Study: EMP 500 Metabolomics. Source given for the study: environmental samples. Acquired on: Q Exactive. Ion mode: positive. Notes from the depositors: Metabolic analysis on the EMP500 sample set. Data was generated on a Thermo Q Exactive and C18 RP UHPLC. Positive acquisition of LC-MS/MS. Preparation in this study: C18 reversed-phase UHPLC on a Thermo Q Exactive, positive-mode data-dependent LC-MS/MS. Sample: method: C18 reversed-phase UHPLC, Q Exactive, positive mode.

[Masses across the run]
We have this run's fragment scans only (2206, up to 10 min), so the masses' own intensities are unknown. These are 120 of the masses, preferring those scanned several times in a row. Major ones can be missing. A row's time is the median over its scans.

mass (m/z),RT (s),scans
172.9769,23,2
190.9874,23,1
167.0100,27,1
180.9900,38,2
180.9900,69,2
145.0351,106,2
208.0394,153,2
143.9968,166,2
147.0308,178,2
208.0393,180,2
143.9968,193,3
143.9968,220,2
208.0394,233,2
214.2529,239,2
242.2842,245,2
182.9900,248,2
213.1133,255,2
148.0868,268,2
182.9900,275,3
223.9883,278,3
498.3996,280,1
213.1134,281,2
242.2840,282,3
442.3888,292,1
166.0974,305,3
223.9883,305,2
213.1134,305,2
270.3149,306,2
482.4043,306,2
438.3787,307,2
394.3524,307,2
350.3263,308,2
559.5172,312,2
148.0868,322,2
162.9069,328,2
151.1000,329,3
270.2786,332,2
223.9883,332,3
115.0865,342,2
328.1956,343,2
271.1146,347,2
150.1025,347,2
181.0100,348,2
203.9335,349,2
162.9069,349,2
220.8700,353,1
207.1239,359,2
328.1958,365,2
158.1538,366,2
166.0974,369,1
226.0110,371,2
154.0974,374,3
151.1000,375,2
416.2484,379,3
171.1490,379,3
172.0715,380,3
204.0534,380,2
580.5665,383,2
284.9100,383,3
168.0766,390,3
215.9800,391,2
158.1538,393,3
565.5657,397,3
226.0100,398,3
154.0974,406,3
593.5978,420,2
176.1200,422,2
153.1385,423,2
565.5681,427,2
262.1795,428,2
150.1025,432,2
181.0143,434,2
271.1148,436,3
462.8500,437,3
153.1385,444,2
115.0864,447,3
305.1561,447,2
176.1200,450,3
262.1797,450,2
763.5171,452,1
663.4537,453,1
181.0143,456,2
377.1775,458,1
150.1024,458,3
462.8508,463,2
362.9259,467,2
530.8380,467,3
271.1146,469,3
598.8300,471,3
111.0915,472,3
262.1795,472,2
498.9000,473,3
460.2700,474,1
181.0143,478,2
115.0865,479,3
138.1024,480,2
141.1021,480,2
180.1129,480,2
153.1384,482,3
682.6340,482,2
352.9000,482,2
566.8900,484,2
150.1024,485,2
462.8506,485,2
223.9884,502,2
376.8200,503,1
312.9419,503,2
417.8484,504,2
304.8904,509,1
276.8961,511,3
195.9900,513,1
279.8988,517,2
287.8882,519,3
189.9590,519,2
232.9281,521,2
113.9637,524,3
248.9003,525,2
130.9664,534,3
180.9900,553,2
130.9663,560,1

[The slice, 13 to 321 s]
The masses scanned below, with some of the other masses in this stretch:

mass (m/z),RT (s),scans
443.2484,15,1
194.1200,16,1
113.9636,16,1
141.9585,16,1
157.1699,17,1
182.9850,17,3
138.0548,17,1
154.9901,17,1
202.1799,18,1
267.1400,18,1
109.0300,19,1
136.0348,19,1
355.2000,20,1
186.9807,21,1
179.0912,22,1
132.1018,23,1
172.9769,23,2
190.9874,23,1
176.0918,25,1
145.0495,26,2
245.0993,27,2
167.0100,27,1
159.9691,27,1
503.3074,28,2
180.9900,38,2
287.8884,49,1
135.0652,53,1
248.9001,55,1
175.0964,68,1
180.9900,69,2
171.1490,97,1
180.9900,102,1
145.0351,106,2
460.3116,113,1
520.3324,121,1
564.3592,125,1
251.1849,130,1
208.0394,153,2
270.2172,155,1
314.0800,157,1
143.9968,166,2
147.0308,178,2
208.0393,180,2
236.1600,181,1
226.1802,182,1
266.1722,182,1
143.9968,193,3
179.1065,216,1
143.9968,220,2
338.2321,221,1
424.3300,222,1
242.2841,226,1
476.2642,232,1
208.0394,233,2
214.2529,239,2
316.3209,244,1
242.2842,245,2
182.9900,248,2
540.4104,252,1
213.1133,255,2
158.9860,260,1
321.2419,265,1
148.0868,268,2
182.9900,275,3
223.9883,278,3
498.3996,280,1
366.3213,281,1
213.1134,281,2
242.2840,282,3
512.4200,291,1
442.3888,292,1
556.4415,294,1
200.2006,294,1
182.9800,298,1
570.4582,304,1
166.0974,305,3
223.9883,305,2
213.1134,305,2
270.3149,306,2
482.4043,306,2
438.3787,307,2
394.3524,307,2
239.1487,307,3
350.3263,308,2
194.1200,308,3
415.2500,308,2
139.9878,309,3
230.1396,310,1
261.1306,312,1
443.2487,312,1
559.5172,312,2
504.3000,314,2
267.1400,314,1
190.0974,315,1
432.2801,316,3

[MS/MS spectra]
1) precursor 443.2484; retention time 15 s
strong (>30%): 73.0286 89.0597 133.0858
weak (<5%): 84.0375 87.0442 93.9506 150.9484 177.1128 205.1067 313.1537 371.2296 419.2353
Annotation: Ion C19H39O11+, likely [M+H]+ of C19H38O11; structure open.
Assigned peaks: 73.0286 C3H5O2+; 89.0597 C4H9O2+
Ranked candidates for C19H38O11 [M+H]+: O=COCCOCCOCCOCCOCCOCCOCCOCCOCCO (in silico) (0.17); O=C(O)CCOCCOCCOCCOCCOCCOCCOCCOCCO (0.05); something else (0.78)

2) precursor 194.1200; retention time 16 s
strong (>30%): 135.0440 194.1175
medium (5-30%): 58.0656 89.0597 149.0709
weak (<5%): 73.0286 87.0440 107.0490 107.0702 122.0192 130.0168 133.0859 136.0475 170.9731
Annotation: Ion C11H16NO2+, likely [M+H]+ of C11H15NO2; structure open.
Assigned peaks: 58.0656 C3H8N+; 107.0490 C7H7O+ (loss of C4H9NO); 135.0440 C8H7O2+ (loss of C3H9N); 194.1175 C11H16NO2+ precursor
Ranked candidates for C11H15NO2 [M+H]+: Butyl 4-aminobenzoate, CCCCOC(=O)c1ccc(N)cc1 (0.20); pentyl pyridine-4-carboxylate, CCCCCOC(=O)c1ccncc1 (0.04); something else (0.76)

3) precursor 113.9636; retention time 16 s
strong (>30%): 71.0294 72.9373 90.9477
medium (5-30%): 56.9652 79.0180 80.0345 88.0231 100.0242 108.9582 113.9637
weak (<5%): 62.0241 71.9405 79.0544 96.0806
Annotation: Likely iron adduct ion: FeC2H4NO+.

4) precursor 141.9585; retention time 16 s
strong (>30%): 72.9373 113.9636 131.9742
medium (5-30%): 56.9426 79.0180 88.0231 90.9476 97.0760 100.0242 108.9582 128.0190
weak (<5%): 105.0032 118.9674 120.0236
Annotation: Reads as inorganic or metal-containing ion.

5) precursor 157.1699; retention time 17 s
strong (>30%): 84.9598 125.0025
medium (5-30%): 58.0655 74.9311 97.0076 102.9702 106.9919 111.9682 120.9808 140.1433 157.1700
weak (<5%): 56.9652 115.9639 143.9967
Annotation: Composition C9H21N2+; not identified further. Much of the strong signal is not assigned to this ion.

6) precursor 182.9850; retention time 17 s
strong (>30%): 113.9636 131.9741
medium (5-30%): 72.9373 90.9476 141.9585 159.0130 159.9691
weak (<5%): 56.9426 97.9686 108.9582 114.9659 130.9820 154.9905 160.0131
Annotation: Reads as inorganic or metal-containing ion.

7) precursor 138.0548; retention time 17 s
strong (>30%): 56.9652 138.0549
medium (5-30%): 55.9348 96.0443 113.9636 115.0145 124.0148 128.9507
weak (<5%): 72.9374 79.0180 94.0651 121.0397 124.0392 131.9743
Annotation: Composition C7H8NO2+; not identified further.

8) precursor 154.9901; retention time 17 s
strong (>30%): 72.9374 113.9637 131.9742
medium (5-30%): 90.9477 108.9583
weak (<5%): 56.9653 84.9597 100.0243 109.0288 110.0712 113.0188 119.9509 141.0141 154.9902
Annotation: Reads as inorganic or metal-containing ion.

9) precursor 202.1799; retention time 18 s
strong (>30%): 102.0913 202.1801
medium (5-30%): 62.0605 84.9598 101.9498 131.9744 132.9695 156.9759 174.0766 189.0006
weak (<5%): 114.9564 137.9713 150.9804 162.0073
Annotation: Ion C11H24NO2+, likely [M+H]+ of C11H23NO2; structure open.

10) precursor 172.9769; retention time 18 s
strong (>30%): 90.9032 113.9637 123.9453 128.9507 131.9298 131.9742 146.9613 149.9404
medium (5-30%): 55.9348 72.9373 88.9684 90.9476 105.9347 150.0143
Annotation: Reads as inorganic or metal-containing ion.

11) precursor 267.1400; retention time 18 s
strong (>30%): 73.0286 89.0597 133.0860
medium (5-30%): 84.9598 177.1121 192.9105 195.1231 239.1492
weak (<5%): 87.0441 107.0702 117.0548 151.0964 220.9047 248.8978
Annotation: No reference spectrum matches. No confident formula. Fragments with one fitting formula: 89.0597 C4H9O2+, 73.0286 C3H5O2+. Commonly read as 89.0597 (polyethylene glycol unit), though other structures fit.

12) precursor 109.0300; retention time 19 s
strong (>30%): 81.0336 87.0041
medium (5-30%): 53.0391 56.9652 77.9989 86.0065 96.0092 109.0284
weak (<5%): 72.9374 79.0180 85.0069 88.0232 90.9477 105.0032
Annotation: Ion C6H5O2+, likely [M+H]+ of C6H4O2; structure open. Much of the strong signal is not assigned to this ion.

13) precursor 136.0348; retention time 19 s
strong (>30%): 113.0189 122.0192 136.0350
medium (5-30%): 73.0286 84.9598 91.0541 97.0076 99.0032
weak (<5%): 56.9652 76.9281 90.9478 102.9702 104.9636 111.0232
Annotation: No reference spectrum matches. No confident formula. Fragments with one fitting formula: 91.0541 C7H7+.

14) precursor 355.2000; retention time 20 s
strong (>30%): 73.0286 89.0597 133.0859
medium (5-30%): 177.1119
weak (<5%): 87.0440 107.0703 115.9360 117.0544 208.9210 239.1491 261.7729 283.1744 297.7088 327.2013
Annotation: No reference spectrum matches. No confident formula. Fragments with one fitting formula: 89.0597 C4H9O2+, 73.0286 C3H5O2+. Commonly read as 89.0597 (polyethylene glycol unit), though other structures fit.

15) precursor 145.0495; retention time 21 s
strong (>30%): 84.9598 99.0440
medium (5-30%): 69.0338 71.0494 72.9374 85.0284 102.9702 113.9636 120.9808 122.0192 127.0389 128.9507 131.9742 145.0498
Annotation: Ion formula probably C6H9O4+. Much of the strong signal is not assigned to this ion.

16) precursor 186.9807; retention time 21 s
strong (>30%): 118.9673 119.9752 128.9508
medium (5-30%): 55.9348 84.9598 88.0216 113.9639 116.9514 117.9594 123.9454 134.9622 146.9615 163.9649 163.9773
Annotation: Reads as inorganic or metal-containing ion.

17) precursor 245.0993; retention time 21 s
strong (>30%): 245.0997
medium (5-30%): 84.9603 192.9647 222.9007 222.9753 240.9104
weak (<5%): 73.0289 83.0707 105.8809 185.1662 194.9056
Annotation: Composition C9H18NaO6+; not identified further. This ion alone may not settle the call.

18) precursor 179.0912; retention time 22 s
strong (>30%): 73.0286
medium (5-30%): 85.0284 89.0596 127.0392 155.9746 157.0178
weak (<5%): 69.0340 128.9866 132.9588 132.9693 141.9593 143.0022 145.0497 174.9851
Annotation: Ion formula probably C7H15O5+.
Assigned peaks: 73.0286 C3H5O2+; 85.0284 C4H5O2+; 89.0596 C4H9O2+ (loss of C3H6O3); 127.0392 C6H7O3+; 145.0497 C6H9O4+
Ranked candidates for C7H14O5 [M+H]+: 2-ethoxyoxane-3,4,5-triol, CCOC1OCC(O)C(O)C1O (0.13); OCCOCCOC1OCCO1 (in silico) (0.07); 2-[2-(2-hydroxyethoxy)ethoxy]ethyl formate, O=COCCOCCOCCO (0.04); 4-(1,3-dioxolan-2-yl)butane-1,2,3-triol, OCC(O)C(O)CC1OCCO1 (0.04); something else (0.72)

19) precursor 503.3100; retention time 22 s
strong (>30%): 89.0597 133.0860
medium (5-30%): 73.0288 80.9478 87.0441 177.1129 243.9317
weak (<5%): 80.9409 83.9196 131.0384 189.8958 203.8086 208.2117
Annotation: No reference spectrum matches. Formula candidates: C28H43N2O6+, score 0.21. Fragments with one fitting formula: 89.0597 C4H9O2+, 87.0441 C4H7O2+, 73.0288 C3H5O2+. Commonly read as 89.0597 (polyethylene glycol unit), though other structures fit.

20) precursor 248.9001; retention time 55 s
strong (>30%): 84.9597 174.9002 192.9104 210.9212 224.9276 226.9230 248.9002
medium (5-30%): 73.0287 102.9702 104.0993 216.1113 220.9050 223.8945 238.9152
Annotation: Reads as inorganic or metal-containing ion.

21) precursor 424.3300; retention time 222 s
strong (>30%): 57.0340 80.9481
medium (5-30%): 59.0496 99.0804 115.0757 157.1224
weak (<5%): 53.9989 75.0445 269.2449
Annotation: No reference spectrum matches. No confident formula. Fragments with one fitting formula: 115.0757 C6H11O2+, 59.0496 C3H7O+, 57.0340 C3H5O+.

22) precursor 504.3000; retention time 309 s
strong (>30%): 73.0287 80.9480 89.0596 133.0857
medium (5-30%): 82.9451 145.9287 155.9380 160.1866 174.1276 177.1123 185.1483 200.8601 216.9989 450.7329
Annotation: Ion C21H46NO12+, likely [M+NH4]+ of C21H42O12; structure open. Likely class: Carboxylic acids and derivatives.
Assigned peaks: 73.0287 C3H5O2+; 89.0596 C4H9O2+; 174.1276 C12H16N+; 177.1123 C8H17O4+; 216.9989 C7H5O8+

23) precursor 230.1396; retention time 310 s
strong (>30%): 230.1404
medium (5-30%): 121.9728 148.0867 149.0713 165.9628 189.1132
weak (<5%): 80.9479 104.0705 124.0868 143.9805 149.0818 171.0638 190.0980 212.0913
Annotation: Ion formula probably C12H16N5+. Likely class: Diazines. This scan alone may not settle the call.
Assigned peaks: 124.0868 C6H10N3+; 148.0867 C8H10N3+ (loss of C4H6N2); 149.0818 C7H9N4+ (loss of C5H7N); 189.1132 C10H13N4+ (loss of C2H3N); 230.1404 C12H16N5+ precursor

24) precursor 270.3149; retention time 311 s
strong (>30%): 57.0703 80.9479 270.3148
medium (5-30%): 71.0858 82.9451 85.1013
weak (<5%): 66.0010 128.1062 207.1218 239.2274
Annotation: Composition C18H40N+; not identified further. Likely class: Organonitrogen compounds. This scan alone may not settle the call.
Assigned peaks: 57.0703 C4H9+; 71.0858 C5H11+; 85.1013 C6H13+; 270.3148 C18H40N+ precursor

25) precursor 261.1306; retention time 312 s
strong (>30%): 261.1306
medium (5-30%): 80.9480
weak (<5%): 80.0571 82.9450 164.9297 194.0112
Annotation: Composition C10H22NaO6+; not identified further. This ion alone may not settle the call.

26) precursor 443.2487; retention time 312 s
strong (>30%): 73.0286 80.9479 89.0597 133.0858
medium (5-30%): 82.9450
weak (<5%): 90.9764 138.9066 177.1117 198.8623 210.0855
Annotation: Ion C19H39O11+, likely [M+H]+ of C19H38O11; structure open.
Assigned peaks: 73.0286 C3H5O2+; 89.0597 C4H9O2+; 177.1117 C8H17O4+
Ranked candidates for C19H38O11 [M+H]+: O=COCCOCCOCCOCCOCCOCCOCCOCCOCCO (in silico) (0.17); O=C(O)CCOCCOCCOCCOCCOCCOCCOCCOCCO (0.05); something else (0.78)

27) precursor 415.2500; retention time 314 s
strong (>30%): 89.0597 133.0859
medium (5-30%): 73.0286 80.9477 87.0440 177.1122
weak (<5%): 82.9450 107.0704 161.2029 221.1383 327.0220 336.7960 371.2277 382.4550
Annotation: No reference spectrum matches. Formula candidates: C22H39O5S+, score 0.28. Fragments with one fitting formula: 89.0597 C4H9O2+, 87.0440 C4H7O2+, 73.0286 C3H5O2+. Commonly read as 89.0597 (polyethylene glycol unit), though other structures fit.

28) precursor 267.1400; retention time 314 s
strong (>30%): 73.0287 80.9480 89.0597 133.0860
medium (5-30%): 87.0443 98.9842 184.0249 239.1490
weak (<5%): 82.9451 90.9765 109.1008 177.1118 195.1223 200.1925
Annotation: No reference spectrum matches. No confident formula. Fragments with one fitting formula: 89.0597 C4H9O2+, 87.0443 C4H7O2+, 73.0287 C3H5O2+. Commonly read as 89.0597 (polyethylene glycol unit), though other structures fit.

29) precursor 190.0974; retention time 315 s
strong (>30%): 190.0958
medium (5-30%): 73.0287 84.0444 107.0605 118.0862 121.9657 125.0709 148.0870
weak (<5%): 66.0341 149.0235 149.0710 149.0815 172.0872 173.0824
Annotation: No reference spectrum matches. No confident formula. Precursor loses H2O to 172.0872, C2H2O to 148.0870. Fragments with one fitting formula: 107.0605 C6H7N2+, 84.0444 C4H6NO+, 66.0341 C4H4N+. Commonly read as 84.0444 (glutamate or glutamine fragment), though other structures fit.

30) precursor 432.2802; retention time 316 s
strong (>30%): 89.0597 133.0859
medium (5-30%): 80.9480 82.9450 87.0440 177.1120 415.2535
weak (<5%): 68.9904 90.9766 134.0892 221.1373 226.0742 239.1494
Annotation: [M+NH4]+ of C18H38O10, probably Nonaethylene glycol, OCCOCCOCCOCCOCCOCCOCCOCCOCCO. Likely class: Organooxygen compounds.
Assigned peaks: 87.0440 C4H7O2+; 89.0597 C4H9O2+ (*CCOCCO); 177.1120 C8H17O4+ (*CCOCCOCCOCCO); 415.2535 C18H39O10+ (loss of NH3)
Ranked candidates for C18H38O10 [M+NH4]+: Nonaethylene glycol, OCCOCCOCCOCCOCCOCCOCCOCCOCCO (0.86); something else (0.14)

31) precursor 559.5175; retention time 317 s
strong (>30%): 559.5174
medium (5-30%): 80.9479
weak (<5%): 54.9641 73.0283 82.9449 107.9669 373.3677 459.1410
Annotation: Reads as inorganic or metal-containing ion. This scan alone may not settle the call.

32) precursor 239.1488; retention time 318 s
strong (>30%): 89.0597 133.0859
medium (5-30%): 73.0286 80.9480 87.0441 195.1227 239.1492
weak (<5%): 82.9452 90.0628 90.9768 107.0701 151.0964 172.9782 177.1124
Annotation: [M+H]+ of C10H22O6, probably pentaethylene glycol, OCCOCCOCCOCCOCCO. Likely class: Organooxygen compounds.
Assigned peaks: 73.0286 C3H5O2+; 87.0441 C4H7O2+; 89.0597 C4H9O2+ (*CCOCCO); 195.1227 C8H19O5+ (loss of C2H4O); 239.1492 C10H23O6+ precursor
Ranked candidates for C10H22O6 [M+H]+: pentaethylene glycol, OCCOCCOCCOCCOCCO (0.88); something else (0.12)

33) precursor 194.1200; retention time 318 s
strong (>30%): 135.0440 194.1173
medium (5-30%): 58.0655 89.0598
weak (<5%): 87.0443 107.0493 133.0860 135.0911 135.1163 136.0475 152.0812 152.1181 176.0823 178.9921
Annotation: Ion C11H16NO2+, likely [M+H]+ of C11H15NO2; structure open.
Assigned peaks: 58.0655 C3H8N+; 87.0443 C4H7O2+; 107.0493 C7H7O+ (loss of C4H9NO); 135.0440 C8H7O2+ (loss of C3H9N); 194.1173 C11H16NO2+ precursor
Ranked candidates for C11H15NO2 [M+H]+: Butyl 4-aminobenzoate, CCCCOC(=O)c1ccc(N)cc1 (0.20); pentyl pyridine-4-carboxylate, CCCCCOC(=O)c1ccncc1 (0.04); something else (0.76)

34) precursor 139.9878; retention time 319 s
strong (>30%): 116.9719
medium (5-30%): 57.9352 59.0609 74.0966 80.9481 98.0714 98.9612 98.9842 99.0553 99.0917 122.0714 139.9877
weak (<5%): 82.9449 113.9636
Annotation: Likely nickel adduct ion: NiC4H6N2+.

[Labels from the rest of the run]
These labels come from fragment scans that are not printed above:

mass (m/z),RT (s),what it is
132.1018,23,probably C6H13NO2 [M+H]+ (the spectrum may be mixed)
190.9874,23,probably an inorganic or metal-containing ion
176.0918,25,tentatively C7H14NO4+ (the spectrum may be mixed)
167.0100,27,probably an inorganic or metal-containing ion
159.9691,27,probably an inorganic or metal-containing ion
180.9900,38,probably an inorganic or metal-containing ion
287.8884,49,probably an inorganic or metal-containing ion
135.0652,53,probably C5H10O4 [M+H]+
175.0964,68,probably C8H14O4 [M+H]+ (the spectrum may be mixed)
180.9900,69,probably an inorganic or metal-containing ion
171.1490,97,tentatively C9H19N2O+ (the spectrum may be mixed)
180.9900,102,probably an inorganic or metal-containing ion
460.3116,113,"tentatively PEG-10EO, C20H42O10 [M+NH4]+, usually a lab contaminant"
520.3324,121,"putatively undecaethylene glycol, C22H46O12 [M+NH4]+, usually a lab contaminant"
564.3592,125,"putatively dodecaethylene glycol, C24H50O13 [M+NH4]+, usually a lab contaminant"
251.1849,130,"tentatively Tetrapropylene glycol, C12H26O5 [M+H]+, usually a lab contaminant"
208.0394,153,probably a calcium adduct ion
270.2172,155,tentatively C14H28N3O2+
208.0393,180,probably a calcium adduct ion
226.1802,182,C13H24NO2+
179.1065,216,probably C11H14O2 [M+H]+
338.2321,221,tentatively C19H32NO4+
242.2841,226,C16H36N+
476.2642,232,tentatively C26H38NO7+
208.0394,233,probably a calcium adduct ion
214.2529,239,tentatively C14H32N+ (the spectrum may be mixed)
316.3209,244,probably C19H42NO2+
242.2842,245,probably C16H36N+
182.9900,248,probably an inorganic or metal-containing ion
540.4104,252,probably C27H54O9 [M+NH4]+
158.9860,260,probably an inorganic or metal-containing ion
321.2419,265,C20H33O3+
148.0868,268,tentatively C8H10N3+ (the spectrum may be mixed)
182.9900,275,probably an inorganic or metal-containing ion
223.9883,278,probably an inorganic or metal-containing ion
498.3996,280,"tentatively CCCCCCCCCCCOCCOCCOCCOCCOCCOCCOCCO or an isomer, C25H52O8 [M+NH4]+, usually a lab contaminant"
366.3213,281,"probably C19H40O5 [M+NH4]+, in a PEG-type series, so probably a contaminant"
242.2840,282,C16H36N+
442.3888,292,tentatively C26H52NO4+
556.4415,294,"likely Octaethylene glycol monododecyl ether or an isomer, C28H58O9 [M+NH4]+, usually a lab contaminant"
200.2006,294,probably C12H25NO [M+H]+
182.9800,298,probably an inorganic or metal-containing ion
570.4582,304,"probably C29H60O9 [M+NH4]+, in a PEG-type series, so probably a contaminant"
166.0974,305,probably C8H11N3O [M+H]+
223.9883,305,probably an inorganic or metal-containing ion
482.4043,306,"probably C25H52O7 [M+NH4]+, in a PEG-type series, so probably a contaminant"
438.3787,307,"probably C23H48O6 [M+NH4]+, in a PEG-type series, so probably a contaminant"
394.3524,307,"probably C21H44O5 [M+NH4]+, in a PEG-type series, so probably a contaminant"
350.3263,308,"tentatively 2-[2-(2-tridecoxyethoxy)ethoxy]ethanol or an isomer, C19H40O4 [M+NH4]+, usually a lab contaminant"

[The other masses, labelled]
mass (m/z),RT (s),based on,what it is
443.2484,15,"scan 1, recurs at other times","probably C19H38O11 [M+H]+ (perhaps background, or a peak's tail)"
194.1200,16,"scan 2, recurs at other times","probably C11H15NO2 [M+H]+ (perhaps background, or a peak's tail)"
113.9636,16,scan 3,probably an iron adduct ion
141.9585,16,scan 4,probably an inorganic or metal-containing ion
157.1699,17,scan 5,probably C9H21N2+ (the spectrum may be mixed)
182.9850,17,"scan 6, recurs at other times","probably an inorganic or metal-containing ion (perhaps background, or a peak's tail)"
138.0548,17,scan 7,probably C7H8NO2+
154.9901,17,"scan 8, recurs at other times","probably an inorganic or metal-containing ion (perhaps background, or a peak's tail)"
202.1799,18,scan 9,probably C11H23NO2 [M+H]+
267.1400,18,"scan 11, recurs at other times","unknown (perhaps background, or a peak's tail)"
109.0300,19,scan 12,probably C6H4O2 [M+H]+ (the spectrum may be mixed)
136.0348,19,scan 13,unknown
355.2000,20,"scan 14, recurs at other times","unknown (perhaps background, or a peak's tail)"
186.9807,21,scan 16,probably an inorganic or metal-containing ion
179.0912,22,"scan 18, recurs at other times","tentatively C7H15O5+ (perhaps background, or a peak's tail)"
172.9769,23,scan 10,probably an inorganic or metal-containing ion
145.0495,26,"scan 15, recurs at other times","tentatively C6H9O4+ (the spectrum may be mixed) (perhaps background, or a peak's tail)"
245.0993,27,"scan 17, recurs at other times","probably C9H18NaO6+ (perhaps background, or a peak's tail)"
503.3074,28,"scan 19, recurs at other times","unknown (perhaps background, or a peak's tail)"
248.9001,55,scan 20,probably an inorganic or metal-containing ion
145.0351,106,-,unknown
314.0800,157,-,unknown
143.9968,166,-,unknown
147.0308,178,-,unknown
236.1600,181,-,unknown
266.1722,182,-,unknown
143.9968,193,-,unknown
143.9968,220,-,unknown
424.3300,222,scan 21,unknown
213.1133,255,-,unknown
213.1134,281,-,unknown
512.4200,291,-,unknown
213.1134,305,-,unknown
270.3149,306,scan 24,probably C18H40N+
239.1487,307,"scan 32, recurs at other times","likely pentaethylene glycol, C10H22O6 [M+H]+, usually a lab contaminant (perhaps background, or a peak's tail)"
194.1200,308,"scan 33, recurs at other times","probably C11H15NO2 [M+H]+ (perhaps background, or a peak's tail)"
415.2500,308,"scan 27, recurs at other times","unknown (perhaps background, or a peak's tail)"
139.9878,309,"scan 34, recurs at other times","probably a nickel adduct ion (perhaps background, or a peak's tail)"
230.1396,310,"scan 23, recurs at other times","tentatively C12H16N5+ (perhaps background, or a peak's tail)"
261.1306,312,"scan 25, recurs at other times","probably C10H22NaO6+ (perhaps background, or a peak's tail)"
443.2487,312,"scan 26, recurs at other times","probably C19H38O11 [M+H]+ (perhaps background, or a peak's tail)"
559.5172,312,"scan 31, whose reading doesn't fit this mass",unknown
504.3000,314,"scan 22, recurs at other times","probably C21H42O12 [M+NH4]+ (perhaps background, or a peak's tail)"
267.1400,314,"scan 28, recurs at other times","unknown (perhaps background, or a peak's tail)"
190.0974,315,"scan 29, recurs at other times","unknown (perhaps background, or a peak's tail)"
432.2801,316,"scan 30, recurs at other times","likely Nonaethylene glycol, C18H38O10 [M+NH4]+, usually a lab contaminant (perhaps background, or a peak's tail)"